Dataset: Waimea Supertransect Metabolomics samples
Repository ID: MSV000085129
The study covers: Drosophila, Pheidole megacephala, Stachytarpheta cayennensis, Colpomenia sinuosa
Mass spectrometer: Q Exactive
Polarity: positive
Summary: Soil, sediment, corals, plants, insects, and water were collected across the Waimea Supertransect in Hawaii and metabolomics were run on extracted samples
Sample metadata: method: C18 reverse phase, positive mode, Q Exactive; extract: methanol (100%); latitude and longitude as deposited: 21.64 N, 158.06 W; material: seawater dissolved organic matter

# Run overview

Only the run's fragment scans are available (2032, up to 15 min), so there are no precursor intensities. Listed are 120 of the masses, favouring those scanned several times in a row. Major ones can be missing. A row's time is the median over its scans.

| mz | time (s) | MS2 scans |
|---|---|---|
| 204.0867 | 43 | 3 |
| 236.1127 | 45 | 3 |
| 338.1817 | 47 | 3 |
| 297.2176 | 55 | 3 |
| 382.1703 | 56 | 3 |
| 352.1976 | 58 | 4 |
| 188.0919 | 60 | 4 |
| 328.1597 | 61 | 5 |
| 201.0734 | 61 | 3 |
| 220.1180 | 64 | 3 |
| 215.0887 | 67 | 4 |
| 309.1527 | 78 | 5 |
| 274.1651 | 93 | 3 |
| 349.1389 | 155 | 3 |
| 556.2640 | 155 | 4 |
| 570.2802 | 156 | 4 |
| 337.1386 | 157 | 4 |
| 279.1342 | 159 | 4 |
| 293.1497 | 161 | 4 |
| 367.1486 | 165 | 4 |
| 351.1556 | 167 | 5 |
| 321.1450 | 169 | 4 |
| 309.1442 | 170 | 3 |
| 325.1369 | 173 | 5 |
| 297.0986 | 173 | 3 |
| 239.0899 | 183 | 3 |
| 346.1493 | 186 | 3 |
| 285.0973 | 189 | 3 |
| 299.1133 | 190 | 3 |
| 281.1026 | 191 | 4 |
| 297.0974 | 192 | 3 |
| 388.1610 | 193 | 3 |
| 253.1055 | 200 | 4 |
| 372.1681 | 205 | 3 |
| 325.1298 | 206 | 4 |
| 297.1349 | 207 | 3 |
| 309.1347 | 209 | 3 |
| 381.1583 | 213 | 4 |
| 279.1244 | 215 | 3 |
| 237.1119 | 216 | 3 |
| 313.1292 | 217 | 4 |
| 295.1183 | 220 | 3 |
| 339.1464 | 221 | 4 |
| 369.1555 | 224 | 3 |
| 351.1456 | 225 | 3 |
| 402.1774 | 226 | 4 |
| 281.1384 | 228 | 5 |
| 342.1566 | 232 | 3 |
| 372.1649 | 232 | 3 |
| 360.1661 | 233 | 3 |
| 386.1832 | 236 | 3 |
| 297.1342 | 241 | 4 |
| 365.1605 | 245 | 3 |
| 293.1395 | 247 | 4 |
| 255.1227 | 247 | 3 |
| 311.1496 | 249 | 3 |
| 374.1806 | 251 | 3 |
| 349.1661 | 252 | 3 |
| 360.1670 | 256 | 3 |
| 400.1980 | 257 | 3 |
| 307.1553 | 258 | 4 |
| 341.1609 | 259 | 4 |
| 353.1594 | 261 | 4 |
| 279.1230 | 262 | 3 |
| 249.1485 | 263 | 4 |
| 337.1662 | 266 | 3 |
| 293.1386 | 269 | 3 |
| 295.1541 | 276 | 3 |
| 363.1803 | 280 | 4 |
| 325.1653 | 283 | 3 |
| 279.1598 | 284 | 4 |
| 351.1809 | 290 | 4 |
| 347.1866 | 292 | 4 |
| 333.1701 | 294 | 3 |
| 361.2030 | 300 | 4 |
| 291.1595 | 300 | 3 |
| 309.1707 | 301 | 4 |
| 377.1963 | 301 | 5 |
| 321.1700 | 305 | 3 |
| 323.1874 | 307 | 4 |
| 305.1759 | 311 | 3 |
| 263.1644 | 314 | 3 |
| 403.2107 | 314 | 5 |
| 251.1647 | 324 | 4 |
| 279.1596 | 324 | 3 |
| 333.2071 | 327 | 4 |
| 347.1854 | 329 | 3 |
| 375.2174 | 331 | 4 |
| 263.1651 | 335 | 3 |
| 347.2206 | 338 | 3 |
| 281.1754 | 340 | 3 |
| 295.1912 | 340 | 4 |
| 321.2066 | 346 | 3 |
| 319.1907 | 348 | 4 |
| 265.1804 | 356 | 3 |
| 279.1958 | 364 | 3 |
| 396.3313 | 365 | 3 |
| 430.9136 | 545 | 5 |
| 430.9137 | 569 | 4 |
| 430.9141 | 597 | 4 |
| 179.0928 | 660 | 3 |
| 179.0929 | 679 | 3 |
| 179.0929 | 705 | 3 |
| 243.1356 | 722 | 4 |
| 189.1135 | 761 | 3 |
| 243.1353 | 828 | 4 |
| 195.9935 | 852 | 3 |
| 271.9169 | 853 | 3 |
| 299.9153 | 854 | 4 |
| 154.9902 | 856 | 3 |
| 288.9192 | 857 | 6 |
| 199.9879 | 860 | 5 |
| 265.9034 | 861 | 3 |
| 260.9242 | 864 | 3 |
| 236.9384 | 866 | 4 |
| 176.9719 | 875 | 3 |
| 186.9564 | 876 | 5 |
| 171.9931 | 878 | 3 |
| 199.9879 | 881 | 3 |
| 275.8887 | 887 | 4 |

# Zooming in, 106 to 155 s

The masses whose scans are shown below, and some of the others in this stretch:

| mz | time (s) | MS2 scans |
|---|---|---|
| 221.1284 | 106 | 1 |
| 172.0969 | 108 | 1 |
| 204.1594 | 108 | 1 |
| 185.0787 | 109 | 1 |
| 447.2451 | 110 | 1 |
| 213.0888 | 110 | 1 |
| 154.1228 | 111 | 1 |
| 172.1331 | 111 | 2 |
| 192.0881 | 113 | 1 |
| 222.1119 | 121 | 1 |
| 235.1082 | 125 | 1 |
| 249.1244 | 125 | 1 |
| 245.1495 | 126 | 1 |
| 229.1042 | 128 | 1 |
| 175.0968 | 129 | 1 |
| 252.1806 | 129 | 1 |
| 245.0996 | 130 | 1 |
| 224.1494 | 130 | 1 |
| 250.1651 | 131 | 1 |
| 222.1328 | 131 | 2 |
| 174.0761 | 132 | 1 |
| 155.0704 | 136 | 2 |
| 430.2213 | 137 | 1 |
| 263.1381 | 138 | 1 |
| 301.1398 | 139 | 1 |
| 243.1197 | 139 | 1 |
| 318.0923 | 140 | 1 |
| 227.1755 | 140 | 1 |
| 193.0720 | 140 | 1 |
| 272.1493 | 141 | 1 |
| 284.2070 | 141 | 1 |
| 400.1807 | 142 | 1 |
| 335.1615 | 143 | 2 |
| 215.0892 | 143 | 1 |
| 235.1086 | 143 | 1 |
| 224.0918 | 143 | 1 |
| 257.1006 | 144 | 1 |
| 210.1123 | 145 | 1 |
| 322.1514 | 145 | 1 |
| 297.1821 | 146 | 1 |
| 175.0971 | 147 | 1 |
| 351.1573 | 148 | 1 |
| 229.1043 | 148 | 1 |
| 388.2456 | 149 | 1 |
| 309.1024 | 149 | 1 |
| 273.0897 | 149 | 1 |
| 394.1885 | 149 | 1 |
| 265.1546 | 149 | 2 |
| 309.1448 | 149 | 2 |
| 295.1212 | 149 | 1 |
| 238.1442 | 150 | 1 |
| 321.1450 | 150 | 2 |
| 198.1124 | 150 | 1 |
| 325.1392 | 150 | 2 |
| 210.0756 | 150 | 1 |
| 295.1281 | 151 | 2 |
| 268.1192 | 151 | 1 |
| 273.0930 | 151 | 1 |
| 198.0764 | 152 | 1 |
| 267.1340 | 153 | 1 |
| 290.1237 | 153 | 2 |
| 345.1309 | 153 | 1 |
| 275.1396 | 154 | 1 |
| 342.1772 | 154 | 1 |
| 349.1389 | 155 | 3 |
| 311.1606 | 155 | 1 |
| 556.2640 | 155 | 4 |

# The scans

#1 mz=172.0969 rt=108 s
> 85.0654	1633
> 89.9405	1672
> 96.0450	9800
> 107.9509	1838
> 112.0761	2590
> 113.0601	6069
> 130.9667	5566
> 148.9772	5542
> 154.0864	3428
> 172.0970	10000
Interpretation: Losses from the precursor: H2O to 154.0864, C2H4O2 to 112.0761. Best ion formula, uncertain: C8H14NO3+.

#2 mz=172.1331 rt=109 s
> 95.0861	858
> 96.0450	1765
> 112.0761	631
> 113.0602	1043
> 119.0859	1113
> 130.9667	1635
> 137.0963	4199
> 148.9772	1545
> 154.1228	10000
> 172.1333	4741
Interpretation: Tentative: gabapentin (C9H17NO2, [M+H]+), NCC1(CC(=O)O)CCCCC1, or a close isomer.

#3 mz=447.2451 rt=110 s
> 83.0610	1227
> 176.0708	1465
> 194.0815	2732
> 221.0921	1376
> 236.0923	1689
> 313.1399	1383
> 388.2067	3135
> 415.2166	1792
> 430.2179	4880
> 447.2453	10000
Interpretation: Fragments with one fitting formula: 83.0610 C4H7N2+.

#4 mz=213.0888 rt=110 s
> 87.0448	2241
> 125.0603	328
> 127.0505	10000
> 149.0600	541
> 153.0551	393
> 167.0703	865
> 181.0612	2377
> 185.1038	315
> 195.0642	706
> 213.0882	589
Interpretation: Best ion formula, uncertain: C12H14NaO2+. This ion alone may not settle the call.

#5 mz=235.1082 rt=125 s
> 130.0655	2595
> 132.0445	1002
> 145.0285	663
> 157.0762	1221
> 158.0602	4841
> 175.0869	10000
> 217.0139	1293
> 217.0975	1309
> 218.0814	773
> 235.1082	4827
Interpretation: Ion C12H15N2O3+, likely [M+H]+ of C12H14N2O3; structure open.

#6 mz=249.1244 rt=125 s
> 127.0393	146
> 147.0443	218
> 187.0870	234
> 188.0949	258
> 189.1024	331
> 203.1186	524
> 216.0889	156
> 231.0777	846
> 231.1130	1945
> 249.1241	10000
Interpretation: Ion C13H17N2O3+, likely [M+H]+ of C13H16N2O3; structure open.

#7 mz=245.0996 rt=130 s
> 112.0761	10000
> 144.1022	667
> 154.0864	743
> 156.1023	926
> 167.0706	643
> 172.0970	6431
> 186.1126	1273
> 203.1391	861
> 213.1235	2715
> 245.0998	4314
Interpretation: No annotation.

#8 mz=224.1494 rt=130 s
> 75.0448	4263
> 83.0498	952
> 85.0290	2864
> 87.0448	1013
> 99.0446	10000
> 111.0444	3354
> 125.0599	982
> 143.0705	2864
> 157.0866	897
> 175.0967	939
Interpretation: Ion C9H22NO5+, likely [M+NH4]+ of C9H18O5; structure open. Likely class: Organooxygen compounds.

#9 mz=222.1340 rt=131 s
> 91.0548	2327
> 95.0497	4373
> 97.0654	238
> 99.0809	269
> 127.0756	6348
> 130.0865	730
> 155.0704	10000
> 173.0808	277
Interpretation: The ion is C9H20NO5+. This ion alone may not settle the call.

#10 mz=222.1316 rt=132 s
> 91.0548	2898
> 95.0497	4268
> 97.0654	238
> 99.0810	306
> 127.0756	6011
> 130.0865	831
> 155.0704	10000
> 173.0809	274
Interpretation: Fragments with one fitting formula: 91.0548 C7H7+. Commonly read as 91.0548 (benzyl or tropylium), though other structures fit.

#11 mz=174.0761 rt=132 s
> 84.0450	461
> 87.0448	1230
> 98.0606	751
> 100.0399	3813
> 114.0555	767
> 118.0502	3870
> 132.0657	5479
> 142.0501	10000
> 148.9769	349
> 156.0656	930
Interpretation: Losses from the precursor: CH4O to 142.0501, C2H2O to 132.0657. Fragments: 156.0656 C7H10NO3+, 142.0501 C6H8NO3+, 132.0657 C5H10NO3+, 118.0502 C4H8NO3+, 100.0399 C4H6NO2+, 87.0448 C4H7O2+. Ion C7H12NO4+, likely [M+H]+ of C7H11NO4; structure open.

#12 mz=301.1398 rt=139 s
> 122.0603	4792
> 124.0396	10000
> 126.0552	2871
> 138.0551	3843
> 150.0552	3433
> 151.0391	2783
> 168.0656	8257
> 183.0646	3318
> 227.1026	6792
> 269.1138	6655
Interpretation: Ion C13H21N2O6+, likely [M+H]+ of C13H20N2O6; structure open.

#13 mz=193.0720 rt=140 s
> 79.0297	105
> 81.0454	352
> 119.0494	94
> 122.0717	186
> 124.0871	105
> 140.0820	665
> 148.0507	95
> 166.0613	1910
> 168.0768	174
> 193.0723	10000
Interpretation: The ion is C8H9N4O2+.
Chance of each structure for C8H8N4O2 [M+H]+: 23% 6,7-dimethyl-1H-pteridine-2,4-dione, Cc1nc2[nH]c(=O)[nH]c(=O)c2nc1C; 16% 7,8-dimethylpteridine-2,4-dione, Cc1cnc2c(=O)[nH]c(=O)nc-2n1C; 3% 1,6-dimethylpteridine-2,4-dione, Cc1cnc2c(n1)c(=O)[nH]c(=O)n2C; 3% Cc1cn(C)c2nc(=O)[nH]c(=O)c-2n1 (in silico); 55% not listed

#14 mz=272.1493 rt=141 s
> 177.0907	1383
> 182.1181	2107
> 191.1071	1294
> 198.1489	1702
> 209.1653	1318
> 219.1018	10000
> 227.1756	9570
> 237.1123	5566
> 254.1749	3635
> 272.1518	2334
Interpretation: Losses from the precursor: H2O + NH3 to 237.1123, C2H2O3 to 198.1489. Best ion formula, uncertain: C13H22NO5+.

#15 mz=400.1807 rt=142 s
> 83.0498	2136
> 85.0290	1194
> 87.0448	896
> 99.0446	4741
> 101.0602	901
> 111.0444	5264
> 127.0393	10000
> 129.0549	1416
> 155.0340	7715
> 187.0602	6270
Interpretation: Fragment formulas: 155.0340 C7H7O4+, 127.0393 C6H7O3+. Ion C15H30NO11+, likely [M+NH4]+ of C15H26O11; structure open.

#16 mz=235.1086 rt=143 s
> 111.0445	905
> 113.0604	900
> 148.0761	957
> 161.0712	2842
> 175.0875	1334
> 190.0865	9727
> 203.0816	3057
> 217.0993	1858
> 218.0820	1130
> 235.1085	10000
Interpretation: Assigned ions: 203.0816 C11H11N2O2+, 190.0865 C11H12NO2+, 161.0712 C9H9N2O+. Best ion formula, uncertain: C12H15N2O3+.

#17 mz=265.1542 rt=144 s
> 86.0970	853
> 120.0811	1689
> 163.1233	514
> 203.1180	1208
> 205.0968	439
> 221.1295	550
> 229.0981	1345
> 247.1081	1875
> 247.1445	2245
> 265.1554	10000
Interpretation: Losses from the precursor: H2O to 247.1445. Ion C14H21N2O3+, likely [M+H]+ of C14H20N2O3; structure open.

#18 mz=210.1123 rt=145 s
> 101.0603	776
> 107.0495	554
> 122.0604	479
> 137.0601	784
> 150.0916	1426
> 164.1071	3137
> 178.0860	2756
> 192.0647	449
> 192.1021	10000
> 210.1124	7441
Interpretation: Ion C11H16NO3+, likely [M+H]+ of C11H15NO3; structure open.

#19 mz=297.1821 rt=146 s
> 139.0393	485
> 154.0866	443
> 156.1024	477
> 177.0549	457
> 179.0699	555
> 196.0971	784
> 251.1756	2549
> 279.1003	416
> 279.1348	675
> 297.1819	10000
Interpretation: Formula candidates: C15H25N2O4+ 0.76. If right, neutral C15H24N2O4, [M+H]+.

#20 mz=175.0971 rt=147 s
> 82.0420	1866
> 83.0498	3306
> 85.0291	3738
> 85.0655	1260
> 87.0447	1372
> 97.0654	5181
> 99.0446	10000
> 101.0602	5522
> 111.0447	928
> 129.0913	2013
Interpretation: The ion is C8H15O4+.

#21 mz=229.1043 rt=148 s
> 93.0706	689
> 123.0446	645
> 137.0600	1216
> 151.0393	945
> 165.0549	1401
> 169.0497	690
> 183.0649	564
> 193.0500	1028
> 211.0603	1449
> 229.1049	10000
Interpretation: Fragments with one fitting formula: 93.0706 C7H9+.

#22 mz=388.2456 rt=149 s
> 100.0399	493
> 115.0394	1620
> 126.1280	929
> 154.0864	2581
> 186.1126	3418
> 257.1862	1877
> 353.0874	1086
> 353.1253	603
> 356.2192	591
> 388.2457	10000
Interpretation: Fragments: 257.1862 C13H25N2O3+, 186.1126 C9H16NO3+, 154.0864 C8H12NO2+. The ion is C18H34N3O6+.

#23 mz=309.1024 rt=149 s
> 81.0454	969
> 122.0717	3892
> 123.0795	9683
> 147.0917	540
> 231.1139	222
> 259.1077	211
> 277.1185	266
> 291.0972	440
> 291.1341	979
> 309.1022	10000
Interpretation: Peaks explained: 147.0917 C9H11N2+, 122.0717 C6H8N3+, 81.0454 C4H5N2+. Best ion formula, uncertain: C13H17N4O3S+.
Chance of each structure: 30% cycotiamine, CC(=C1CCOC(=O)S1)N(C=O)Cc1cnc(C)nc1N as [M+H]+; 6% Cc1ncc(C[n+]2csc(CCOC(=O)O)c2C)c(N)n1 as [M]+ (in silico); 64% not listed

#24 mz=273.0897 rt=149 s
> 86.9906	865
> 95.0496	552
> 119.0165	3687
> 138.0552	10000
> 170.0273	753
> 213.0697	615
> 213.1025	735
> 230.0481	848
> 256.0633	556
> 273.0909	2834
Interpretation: Ion C11H17N2O4S+, likely [M+H]+ of C11H16N2O4S; structure open.

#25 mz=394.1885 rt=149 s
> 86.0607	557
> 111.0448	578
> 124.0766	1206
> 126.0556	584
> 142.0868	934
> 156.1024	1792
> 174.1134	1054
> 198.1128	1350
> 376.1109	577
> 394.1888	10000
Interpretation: Fragments with one fitting formula: 126.0556 C6H8NO2+, 124.0766 C7H10NO+, 111.0448 C6H7O2+, 86.0607 C4H8NO+. Formula candidates: C17H32NO7S+ 0.21.

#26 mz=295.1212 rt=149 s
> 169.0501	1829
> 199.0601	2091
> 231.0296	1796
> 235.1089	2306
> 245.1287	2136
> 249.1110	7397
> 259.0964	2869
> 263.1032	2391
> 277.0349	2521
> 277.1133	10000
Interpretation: No annotation.

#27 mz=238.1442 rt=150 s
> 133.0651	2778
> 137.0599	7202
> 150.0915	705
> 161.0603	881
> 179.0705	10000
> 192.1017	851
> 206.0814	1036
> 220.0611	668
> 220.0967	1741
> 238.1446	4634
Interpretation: The ion is C13H20NO3+.

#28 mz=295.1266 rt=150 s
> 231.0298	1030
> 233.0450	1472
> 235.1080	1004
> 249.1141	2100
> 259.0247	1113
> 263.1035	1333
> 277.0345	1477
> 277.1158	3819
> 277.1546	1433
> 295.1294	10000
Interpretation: Best ion formula, uncertain: C12H20N2NaO5+. This ion alone may not settle the call.

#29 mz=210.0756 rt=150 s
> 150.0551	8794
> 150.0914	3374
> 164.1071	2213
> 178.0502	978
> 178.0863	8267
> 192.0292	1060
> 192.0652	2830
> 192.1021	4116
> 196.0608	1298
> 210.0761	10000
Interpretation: Losses from the precursor: H2O to 192.0652, CH4O to 178.0502, C2H4O2 to 150.0551. The ion is C10H12NO4+.

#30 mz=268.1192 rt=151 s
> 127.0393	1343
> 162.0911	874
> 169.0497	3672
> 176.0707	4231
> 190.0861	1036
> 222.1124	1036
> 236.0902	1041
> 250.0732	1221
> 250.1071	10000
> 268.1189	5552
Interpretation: Peaks explained: 222.1124 C12H16NO3+, 190.0861 C11H12NO2+, 176.0707 C10H10NO2+, 169.0497 C8H9O4+, 162.0911 C10H12NO+, 127.0393 C6H7O3+. Best ion formula, uncertain: C13H18NO5+.

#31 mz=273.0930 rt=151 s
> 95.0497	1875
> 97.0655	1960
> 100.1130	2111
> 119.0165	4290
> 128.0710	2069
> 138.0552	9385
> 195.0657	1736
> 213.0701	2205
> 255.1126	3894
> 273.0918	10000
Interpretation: Fragments with one fitting formula: 100.1130 C6H14N+, 97.0655 C6H9O+, 95.0497 C6H7O+.

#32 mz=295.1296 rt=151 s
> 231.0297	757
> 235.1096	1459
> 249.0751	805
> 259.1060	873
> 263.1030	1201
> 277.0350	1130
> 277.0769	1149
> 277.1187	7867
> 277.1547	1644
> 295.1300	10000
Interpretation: The ion is C14H19N2O5+.

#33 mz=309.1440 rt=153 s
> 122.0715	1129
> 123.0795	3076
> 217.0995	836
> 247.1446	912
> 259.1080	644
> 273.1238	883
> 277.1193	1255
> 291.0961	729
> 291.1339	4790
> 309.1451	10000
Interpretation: Losses from the precursor: H2O to 291.1339, CH4O to 277.1193, 2 H2O to 273.1238. Ion C15H21N2O5+, likely [M+H]+ of C15H20N2O5; structure open.

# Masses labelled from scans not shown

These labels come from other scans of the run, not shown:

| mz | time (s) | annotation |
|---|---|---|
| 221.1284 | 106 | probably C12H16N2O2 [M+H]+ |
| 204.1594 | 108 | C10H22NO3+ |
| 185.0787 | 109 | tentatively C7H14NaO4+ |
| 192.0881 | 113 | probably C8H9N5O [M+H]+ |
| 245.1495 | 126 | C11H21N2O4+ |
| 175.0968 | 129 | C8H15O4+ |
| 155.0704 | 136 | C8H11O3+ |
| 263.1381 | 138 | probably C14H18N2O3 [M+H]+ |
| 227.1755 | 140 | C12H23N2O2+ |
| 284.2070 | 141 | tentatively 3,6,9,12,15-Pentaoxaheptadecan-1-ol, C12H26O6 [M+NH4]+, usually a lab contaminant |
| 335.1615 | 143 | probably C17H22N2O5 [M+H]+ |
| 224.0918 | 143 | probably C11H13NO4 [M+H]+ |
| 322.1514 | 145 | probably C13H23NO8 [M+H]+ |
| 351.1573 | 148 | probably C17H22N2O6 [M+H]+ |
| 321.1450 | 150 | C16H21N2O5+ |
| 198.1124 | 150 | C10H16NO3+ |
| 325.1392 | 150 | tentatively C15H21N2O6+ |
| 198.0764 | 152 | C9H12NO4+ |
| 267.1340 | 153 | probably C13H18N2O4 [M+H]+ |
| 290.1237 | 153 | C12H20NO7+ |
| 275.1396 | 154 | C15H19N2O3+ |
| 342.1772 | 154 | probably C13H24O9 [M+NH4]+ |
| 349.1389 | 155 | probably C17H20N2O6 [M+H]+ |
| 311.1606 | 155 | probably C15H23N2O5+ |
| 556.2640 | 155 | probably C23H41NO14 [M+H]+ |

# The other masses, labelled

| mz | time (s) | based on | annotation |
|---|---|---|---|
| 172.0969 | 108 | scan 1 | tentatively C8H14NO3+ |
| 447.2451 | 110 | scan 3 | unknown |
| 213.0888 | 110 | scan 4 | tentatively C12H14NaO2+ |
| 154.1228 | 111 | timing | probably [M+H-H2O]+ of the molecule that gives 172.1331 (tentatively gabapentin or an isomer) |
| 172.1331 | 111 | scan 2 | tentatively gabapentin or an isomer, C9H17NO2 [M+H]+ |
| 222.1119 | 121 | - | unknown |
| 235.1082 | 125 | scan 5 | probably C12H14N2O3 [M+H]+ |
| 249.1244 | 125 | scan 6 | probably C13H16N2O3 [M+H]+ |
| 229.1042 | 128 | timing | probably [M+Na]+ of the molecule that gives 224.1494 (C9H18O5) |
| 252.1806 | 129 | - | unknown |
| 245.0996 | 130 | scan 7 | unknown |
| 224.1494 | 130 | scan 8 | probably C9H18O5 [M+NH4]+ |
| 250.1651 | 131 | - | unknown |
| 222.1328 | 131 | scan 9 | probably C9H20NO5+ |
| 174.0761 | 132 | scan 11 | probably C7H11NO4 [M+H]+ |
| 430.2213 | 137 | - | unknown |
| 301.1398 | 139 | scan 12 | probably C13H20N2O6 [M+H]+ |
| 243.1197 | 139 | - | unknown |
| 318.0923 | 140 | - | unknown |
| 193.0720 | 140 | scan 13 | C8H9N4O2+ |
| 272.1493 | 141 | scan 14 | tentatively C13H22NO5+ |
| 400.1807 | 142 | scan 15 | probably C15H26O11 [M+NH4]+ |
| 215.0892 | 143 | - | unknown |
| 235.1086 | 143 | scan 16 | tentatively C12H15N2O3+ |
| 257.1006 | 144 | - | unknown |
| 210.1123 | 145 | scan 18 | probably C11H15NO3 [M+H]+ |
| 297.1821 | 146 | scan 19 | unknown |
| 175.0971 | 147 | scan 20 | C8H15O4+ |
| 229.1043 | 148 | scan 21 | unknown |
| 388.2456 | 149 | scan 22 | C18H34N3O6+ |
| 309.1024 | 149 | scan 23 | tentatively C13H17N4O3S+ |
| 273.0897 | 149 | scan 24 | probably C11H16N2O4S [M+H]+ |
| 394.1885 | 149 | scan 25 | unknown |
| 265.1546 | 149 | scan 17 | probably C14H20N2O3 [M+H]+ |
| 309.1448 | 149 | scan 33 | probably C15H20N2O5 [M+H]+ |
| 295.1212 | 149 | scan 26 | unknown |
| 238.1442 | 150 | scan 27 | C13H20NO3+ |
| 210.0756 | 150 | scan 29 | probably C10H12NO4+ |
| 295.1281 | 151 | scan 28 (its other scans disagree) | tentatively C12H20N2NaO5+ |
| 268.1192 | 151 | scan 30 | tentatively C13H18NO5+ |
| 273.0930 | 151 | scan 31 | unknown |
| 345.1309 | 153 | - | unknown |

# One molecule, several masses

- At 111 s, 2 masses probably come from one molecule, tentatively gabapentin or an isomer (C9H17NO2): 172.1331 [M+H]+ and 154.1228 [M+H-H2O]+.
- At 130 s, 2 masses probably come from one molecule, C9H18O5: 224.1494 [M+NH4]+ and 229.1042 [M+Na]+.